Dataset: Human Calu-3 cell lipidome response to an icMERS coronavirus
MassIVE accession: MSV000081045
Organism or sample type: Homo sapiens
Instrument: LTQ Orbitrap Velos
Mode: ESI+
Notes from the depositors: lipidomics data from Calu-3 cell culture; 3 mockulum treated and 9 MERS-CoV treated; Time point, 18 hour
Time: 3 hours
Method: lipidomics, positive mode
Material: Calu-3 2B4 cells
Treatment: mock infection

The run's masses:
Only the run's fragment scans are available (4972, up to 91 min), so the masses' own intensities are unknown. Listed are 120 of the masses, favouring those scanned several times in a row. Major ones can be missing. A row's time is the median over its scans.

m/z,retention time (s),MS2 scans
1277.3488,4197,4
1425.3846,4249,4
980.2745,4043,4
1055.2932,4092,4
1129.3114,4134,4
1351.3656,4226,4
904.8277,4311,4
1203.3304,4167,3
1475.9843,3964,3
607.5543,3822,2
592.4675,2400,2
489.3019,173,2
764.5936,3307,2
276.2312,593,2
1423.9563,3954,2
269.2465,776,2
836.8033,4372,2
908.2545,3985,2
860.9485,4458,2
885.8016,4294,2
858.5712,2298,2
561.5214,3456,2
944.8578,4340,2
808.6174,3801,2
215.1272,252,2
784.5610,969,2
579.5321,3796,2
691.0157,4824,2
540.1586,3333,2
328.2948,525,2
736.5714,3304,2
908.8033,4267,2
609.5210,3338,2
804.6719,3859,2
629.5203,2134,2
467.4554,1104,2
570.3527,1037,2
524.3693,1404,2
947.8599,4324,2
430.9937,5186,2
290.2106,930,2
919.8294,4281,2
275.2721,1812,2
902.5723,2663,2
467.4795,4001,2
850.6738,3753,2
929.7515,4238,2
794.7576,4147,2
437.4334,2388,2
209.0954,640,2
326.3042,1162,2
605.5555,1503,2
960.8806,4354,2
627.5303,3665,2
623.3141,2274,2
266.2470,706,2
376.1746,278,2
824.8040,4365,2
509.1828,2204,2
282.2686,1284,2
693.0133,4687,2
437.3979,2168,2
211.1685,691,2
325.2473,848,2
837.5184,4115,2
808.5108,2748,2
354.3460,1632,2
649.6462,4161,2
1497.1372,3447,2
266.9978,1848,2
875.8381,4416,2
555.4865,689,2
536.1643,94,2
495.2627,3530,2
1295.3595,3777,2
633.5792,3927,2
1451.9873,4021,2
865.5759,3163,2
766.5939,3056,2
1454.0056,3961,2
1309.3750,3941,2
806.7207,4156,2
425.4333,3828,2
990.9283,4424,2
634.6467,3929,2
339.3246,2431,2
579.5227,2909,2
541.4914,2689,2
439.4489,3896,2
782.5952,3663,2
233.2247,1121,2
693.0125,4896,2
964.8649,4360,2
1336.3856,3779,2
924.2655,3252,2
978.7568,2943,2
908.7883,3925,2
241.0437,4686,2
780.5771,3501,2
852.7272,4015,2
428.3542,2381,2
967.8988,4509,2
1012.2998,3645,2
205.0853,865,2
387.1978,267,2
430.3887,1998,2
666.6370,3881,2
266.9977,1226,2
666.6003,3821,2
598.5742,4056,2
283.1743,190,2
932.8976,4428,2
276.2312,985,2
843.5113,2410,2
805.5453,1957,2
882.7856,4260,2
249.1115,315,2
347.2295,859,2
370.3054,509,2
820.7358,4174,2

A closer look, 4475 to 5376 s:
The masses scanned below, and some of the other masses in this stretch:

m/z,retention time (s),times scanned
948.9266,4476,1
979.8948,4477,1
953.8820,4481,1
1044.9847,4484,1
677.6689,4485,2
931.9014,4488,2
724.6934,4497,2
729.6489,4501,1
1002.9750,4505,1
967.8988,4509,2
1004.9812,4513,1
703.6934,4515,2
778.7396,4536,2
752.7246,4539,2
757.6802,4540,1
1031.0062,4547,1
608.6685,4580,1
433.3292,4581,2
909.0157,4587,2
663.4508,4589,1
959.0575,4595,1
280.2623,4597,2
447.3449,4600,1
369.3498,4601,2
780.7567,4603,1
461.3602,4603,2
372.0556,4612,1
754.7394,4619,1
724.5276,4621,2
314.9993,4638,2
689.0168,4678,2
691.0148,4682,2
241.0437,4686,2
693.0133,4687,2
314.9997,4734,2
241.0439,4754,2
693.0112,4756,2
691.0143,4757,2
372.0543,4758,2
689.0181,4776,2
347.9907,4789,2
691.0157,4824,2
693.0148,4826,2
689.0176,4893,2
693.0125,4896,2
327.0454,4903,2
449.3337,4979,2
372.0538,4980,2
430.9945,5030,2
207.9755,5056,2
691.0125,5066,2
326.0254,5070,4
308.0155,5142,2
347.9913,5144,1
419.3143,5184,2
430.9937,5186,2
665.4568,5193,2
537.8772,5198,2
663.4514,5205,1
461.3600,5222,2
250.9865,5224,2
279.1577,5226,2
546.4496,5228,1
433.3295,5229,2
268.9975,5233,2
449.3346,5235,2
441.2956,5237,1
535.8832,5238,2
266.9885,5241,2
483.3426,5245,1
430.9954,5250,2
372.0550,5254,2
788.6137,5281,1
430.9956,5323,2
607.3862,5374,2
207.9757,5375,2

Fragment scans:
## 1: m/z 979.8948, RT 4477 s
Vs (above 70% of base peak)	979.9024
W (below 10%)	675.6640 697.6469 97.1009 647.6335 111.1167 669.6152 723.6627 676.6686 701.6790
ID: Ion formula probably C63H120NaO5+.
Fragment ions: m/z 979.9024 C63H120NaO5+ (precursor) | m/z 723.6627 C47H88NaO3+ | m/z 111.1167 C8H15+ | m/z 97.1009 C7H13+

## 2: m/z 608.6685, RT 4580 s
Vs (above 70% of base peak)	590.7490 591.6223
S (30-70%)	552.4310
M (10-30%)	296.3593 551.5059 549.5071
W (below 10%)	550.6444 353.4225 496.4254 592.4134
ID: Ion formula probably C41H86NO+. A better scan would help confirm this.

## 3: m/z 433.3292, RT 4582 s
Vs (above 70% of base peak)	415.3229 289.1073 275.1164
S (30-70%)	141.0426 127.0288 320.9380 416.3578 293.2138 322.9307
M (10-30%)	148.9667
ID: Ion formula probably C27H45O4+. Much of the strong signal is not assigned to this ion.

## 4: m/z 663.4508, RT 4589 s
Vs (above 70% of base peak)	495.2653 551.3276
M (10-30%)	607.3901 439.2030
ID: Tentatively Tris(2,4-di-tert-butylphenyl)phosphate, CC(C)(C)c1ccc(OP(=O)(Oc2ccc(C(C)(C)C)cc2C(C)(C)C)Oc2ccc(C(C)(C)C)cc2C(C)(C)C)c(C(C)(C)C)c1 (C42H63O4P, [M+H]+). (p = 0.54). Class: Organic phosphoric acids and derivatives.
Chance of each structure for C42H63O4P [M+H]+: Tris(2,4-di-tert-butylphenyl)phosphate, CC(C)(C)c1ccc(OP(=O)(Oc2ccc(C(C)(C)C)cc2C(C)(C)C)Oc2ccc(C(C)(C)C)cc2C(C)(C)C)c(C(C)(C)C)c1, p=54% | tris(3,5-ditert-butylphenyl) phosphate, CC(C)(C)c1cc(OP(=O)(Oc2cc(C(C)(C)C)cc(C(C)(C)C)c2)Oc2cc(C(C)(C)C)cc(C(C)(C)C)c2)cc(C(C)(C)C)c1, p=4% | none of these, p=42%
Fragment ions: m/z 607.3901 C38H56O4P+ (C4H8 lost) | m/z 551.3276 C34H48O4P+ | m/z 495.2653 C30H40O4P+ | m/z 439.2030 C26H32O4P+

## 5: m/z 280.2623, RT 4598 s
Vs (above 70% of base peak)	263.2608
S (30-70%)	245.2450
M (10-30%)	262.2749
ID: A weak lead: FA 18:2 amide, C18H33NO, [M+H]+. A better scan would help confirm this. (p = 0.68)

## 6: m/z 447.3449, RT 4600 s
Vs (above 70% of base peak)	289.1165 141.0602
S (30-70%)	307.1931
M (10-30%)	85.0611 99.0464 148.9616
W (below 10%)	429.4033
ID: Ion formula probably C28H47O4+. A better scan would help confirm this. Much of the strong signal is not assigned to this ion.

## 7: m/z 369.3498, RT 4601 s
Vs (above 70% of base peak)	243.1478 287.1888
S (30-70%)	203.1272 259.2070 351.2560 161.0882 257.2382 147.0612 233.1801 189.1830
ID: Ion formula C27H45+; adduct and structure open. A better scan would help confirm this. Much of the strong signal is not assigned to this ion.

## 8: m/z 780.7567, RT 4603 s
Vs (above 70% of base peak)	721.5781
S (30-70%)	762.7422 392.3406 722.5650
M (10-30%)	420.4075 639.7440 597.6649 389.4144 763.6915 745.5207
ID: Ion formula probably C53H98NO2+. Much of the strong signal is not assigned to this ion.

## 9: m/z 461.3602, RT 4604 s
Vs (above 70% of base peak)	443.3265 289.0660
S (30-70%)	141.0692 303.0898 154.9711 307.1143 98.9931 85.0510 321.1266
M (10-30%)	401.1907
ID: Ion formula probably C29H49O4+. A better scan would help confirm this. Much of the strong signal is not assigned to this ion.

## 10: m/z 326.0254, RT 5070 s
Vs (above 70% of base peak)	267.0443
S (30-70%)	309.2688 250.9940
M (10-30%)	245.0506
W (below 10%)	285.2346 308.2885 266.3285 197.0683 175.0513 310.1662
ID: Neutral losses: C2H5NO2 to 250.9940. No formula scored well. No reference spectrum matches.

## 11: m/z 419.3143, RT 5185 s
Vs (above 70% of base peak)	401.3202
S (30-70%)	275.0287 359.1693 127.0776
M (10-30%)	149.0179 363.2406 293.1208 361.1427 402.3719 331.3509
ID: Ion formula C26H43O4+; adduct and structure open. A better scan would help confirm this. Much of the strong signal is not assigned to this ion.

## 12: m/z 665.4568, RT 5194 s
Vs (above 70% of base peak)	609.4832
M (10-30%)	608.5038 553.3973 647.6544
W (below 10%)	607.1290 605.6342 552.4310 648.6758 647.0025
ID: Ion formula probably C42H64O4P+. What was isolated is the M+2 isotope of that ion.

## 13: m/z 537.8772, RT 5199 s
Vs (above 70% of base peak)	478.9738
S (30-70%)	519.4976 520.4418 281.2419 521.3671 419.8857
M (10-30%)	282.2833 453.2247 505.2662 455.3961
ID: Likely inorganic or metal-containing ion. A better scan would help confirm this. (p = 0.78)

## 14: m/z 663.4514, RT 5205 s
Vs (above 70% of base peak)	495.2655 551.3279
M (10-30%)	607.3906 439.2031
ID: Tentatively Tris(2,4-di-tert-butylphenyl)phosphate, CC(C)(C)c1ccc(OP(=O)(Oc2ccc(C(C)(C)C)cc2C(C)(C)C)Oc2ccc(C(C)(C)C)cc2C(C)(C)C)c(C(C)(C)C)c1 (C42H63O4P, [M+H]+). (p = 0.54). Class: Organic phosphoric acids and derivatives.
Chance of each structure for C42H63O4P [M+H]+: Tris(2,4-di-tert-butylphenyl)phosphate, CC(C)(C)c1ccc(OP(=O)(Oc2ccc(C(C)(C)C)cc2C(C)(C)C)Oc2ccc(C(C)(C)C)cc2C(C)(C)C)c(C(C)(C)C)c1, p=54% | tris(3,5-ditert-butylphenyl) phosphate, CC(C)(C)c1cc(OP(=O)(Oc2cc(C(C)(C)C)cc(C(C)(C)C)c2)Oc2cc(C(C)(C)C)cc(C(C)(C)C)c2)cc(C(C)(C)C)c1, p=4% | none of these, p=42%
Fragment ions: m/z 607.3906 C38H56O4P+ (C4H8 lost) | m/z 551.3279 C34H48O4P+ | m/z 495.2655 C30H40O4P+ | m/z 439.2031 C26H32O4P+

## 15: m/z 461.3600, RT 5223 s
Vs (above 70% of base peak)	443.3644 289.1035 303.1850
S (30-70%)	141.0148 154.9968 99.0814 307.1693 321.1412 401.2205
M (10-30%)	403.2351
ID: Ion formula probably C29H49O4+. A better scan would help confirm this. Much of the strong signal is not assigned to this ion.

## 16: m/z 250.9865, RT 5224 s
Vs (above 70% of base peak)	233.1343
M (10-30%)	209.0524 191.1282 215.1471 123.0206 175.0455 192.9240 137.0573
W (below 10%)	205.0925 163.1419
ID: Likely inorganic or metal-containing ion. A better scan would help confirm this. (p = 0.78)

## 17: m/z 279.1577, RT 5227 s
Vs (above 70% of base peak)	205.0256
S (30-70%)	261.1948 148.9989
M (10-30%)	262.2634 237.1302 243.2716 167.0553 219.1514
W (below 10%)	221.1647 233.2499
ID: Ion formula C16H23O4+; adduct and structure open. A better scan would help confirm this. Much of the strong signal is not assigned to this ion.

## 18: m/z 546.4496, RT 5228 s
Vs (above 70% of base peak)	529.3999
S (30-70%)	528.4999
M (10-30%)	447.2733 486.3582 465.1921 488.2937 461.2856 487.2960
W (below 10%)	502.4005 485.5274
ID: Ion formula probably C34H60NO4+. A better scan would help confirm this. Much of the strong signal is not assigned to this ion.

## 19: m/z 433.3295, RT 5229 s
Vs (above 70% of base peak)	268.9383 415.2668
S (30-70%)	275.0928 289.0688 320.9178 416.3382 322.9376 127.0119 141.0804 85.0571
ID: Ion formula probably C27H45O4+. A better scan would help confirm this. Much of the strong signal is not assigned to this ion.

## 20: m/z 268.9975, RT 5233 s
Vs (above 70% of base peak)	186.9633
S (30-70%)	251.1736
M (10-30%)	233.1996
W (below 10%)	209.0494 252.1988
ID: Likely salt cluster ion: C6H9O6Na4+. A better scan would help confirm this. (p = 0.95)

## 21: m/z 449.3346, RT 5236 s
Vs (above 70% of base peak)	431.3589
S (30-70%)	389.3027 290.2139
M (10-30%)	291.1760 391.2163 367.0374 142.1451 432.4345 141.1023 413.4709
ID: Low-mass fragments fit 141.1023 C7H13N2O+. No formula scored well. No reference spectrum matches.

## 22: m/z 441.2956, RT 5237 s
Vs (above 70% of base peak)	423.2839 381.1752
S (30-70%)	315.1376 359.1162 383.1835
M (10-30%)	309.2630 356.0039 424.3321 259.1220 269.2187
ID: Ion formula probably C26H42NaO4+. This ion alone may not settle the call.

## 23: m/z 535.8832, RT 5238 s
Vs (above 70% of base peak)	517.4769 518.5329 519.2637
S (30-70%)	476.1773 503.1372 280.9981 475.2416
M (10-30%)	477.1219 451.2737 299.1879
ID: Likely inorganic or metal-containing ion. A better scan would help confirm this. (p = 0.78)

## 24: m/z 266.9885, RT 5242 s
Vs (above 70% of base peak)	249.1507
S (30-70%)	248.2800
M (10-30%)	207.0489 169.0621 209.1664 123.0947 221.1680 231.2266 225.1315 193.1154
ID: Likely inorganic or metal-containing ion. A better scan would help confirm this. (p = 0.78)

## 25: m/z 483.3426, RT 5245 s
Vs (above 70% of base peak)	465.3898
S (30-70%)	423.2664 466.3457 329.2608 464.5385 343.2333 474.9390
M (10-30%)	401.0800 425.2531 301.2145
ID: Ion formula probably C29H48NaO4+. This ion alone may not settle the call.

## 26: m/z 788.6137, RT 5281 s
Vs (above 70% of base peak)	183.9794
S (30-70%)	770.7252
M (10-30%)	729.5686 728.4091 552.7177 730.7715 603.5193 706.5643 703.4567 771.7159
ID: A weak lead: PC 36:1, C44H86NO8P, [M+H]+.

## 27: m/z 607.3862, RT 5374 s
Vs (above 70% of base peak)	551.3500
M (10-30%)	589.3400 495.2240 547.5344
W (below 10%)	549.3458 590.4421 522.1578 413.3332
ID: Ion formula probably C38H56O4P+. A better scan would help confirm this. Much of the strong signal is not assigned to this ion.

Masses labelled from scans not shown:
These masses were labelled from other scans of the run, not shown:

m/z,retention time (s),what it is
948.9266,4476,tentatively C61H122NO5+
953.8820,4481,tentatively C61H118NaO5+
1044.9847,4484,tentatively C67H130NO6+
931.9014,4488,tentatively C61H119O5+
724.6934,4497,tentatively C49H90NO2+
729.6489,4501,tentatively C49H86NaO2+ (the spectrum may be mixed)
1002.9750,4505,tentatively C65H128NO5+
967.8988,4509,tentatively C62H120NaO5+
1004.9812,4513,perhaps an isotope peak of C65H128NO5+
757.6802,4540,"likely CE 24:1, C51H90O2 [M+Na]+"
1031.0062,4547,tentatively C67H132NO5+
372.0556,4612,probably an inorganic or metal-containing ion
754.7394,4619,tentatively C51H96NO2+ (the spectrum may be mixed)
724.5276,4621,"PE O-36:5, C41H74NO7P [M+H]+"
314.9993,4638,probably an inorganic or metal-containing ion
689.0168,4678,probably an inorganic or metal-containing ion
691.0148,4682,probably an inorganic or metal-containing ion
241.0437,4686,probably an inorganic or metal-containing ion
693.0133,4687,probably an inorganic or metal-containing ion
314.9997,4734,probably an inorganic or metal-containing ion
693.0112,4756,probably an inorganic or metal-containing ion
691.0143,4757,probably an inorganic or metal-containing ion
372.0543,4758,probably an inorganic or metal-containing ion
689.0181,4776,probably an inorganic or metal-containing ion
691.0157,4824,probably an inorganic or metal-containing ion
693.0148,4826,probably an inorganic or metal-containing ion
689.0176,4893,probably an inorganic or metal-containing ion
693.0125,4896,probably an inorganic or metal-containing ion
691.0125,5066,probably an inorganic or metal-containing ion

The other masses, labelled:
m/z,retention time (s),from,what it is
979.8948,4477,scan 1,tentatively C63H120NaO5+
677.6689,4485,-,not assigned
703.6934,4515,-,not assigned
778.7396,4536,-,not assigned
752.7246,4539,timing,probably [M+NH4]+ of the molecule that gives 757.6802 (likely CE 24:1)
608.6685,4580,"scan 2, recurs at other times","tentatively C41H86NO+ (perhaps background, or a peak's tail)"
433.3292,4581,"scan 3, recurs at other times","tentatively C27H45O4+ (the spectrum may be mixed) (perhaps background, or a peak's tail)"
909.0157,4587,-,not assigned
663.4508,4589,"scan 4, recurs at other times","tentatively Tris(2,4-di-tert-butylphenyl)phosphate, C42H63O4P [M+H]+, usually a lab contaminant (perhaps background, or a peak's tail)"
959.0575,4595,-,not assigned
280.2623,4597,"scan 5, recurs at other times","tentatively FA 18:2 amide, C18H33NO [M+H]+ (perhaps background, or a peak's tail)"
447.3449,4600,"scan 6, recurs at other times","tentatively C28H47O4+ (the spectrum may be mixed) (perhaps background, or a peak's tail)"
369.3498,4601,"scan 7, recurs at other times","probably C27H45+ (the spectrum may be mixed) (perhaps background, or a peak's tail)"
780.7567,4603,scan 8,tentatively C53H98NO2+ (the spectrum may be mixed)
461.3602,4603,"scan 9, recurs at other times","tentatively C29H49O4+ (the spectrum may be mixed) (perhaps background, or a peak's tail)"
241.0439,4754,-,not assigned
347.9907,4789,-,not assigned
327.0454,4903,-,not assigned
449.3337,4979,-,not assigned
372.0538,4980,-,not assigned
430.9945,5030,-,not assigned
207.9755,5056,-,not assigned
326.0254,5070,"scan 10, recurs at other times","not assigned (perhaps background, or a peak's tail)"
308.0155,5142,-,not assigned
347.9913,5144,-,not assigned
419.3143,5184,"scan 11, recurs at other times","probably C26H43O4+ (the spectrum may be mixed) (perhaps background, or a peak's tail)"
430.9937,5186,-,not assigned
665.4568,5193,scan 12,perhaps an isotope peak of C42H64O4P+
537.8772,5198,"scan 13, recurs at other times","probably an inorganic or metal-containing ion (perhaps background, or a peak's tail)"
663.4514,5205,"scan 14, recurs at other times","tentatively Tris(2,4-di-tert-butylphenyl)phosphate, C42H63O4P [M+H]+, usually a lab contaminant (perhaps background, or a peak's tail)"
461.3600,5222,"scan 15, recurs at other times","tentatively C29H49O4+ (the spectrum may be mixed) (perhaps background, or a peak's tail)"
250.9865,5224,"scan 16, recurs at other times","probably an inorganic or metal-containing ion (perhaps background, or a peak's tail)"
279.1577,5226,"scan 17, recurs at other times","probably C16H23O4+ (the spectrum may be mixed) (perhaps background, or a peak's tail)"
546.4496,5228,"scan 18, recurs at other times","tentatively C34H60NO4+ (the spectrum may be mixed) (perhaps background, or a peak's tail)"
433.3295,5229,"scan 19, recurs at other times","tentatively C27H45O4+ (the spectrum may be mixed) (perhaps background, or a peak's tail)"
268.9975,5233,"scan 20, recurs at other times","probably a salt cluster ion (perhaps background, or a peak's tail)"
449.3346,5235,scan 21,not assigned
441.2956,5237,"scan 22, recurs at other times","tentatively C26H42NaO4+ (perhaps background, or a peak's tail)"
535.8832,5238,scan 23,probably an inorganic or metal-containing ion
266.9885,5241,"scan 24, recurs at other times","probably an inorganic or metal-containing ion (perhaps background, or a peak's tail)"
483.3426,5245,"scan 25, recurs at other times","tentatively C29H48NaO4+ (perhaps background, or a peak's tail)"
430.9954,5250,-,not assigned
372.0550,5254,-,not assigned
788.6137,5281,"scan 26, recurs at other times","tentatively PC 36:1, C44H86NO8P [M+H]+ (perhaps background, or a peak's tail)"
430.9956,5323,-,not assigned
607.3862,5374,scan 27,tentatively C38H56O4P+ (the spectrum may be mixed)
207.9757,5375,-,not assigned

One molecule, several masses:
- At 4540 s, 2 masses probably come from one molecule, likely CE 24:1 (C51H90O2): 757.6802 [M+Na]+ and 752.7246 [M+NH4]+.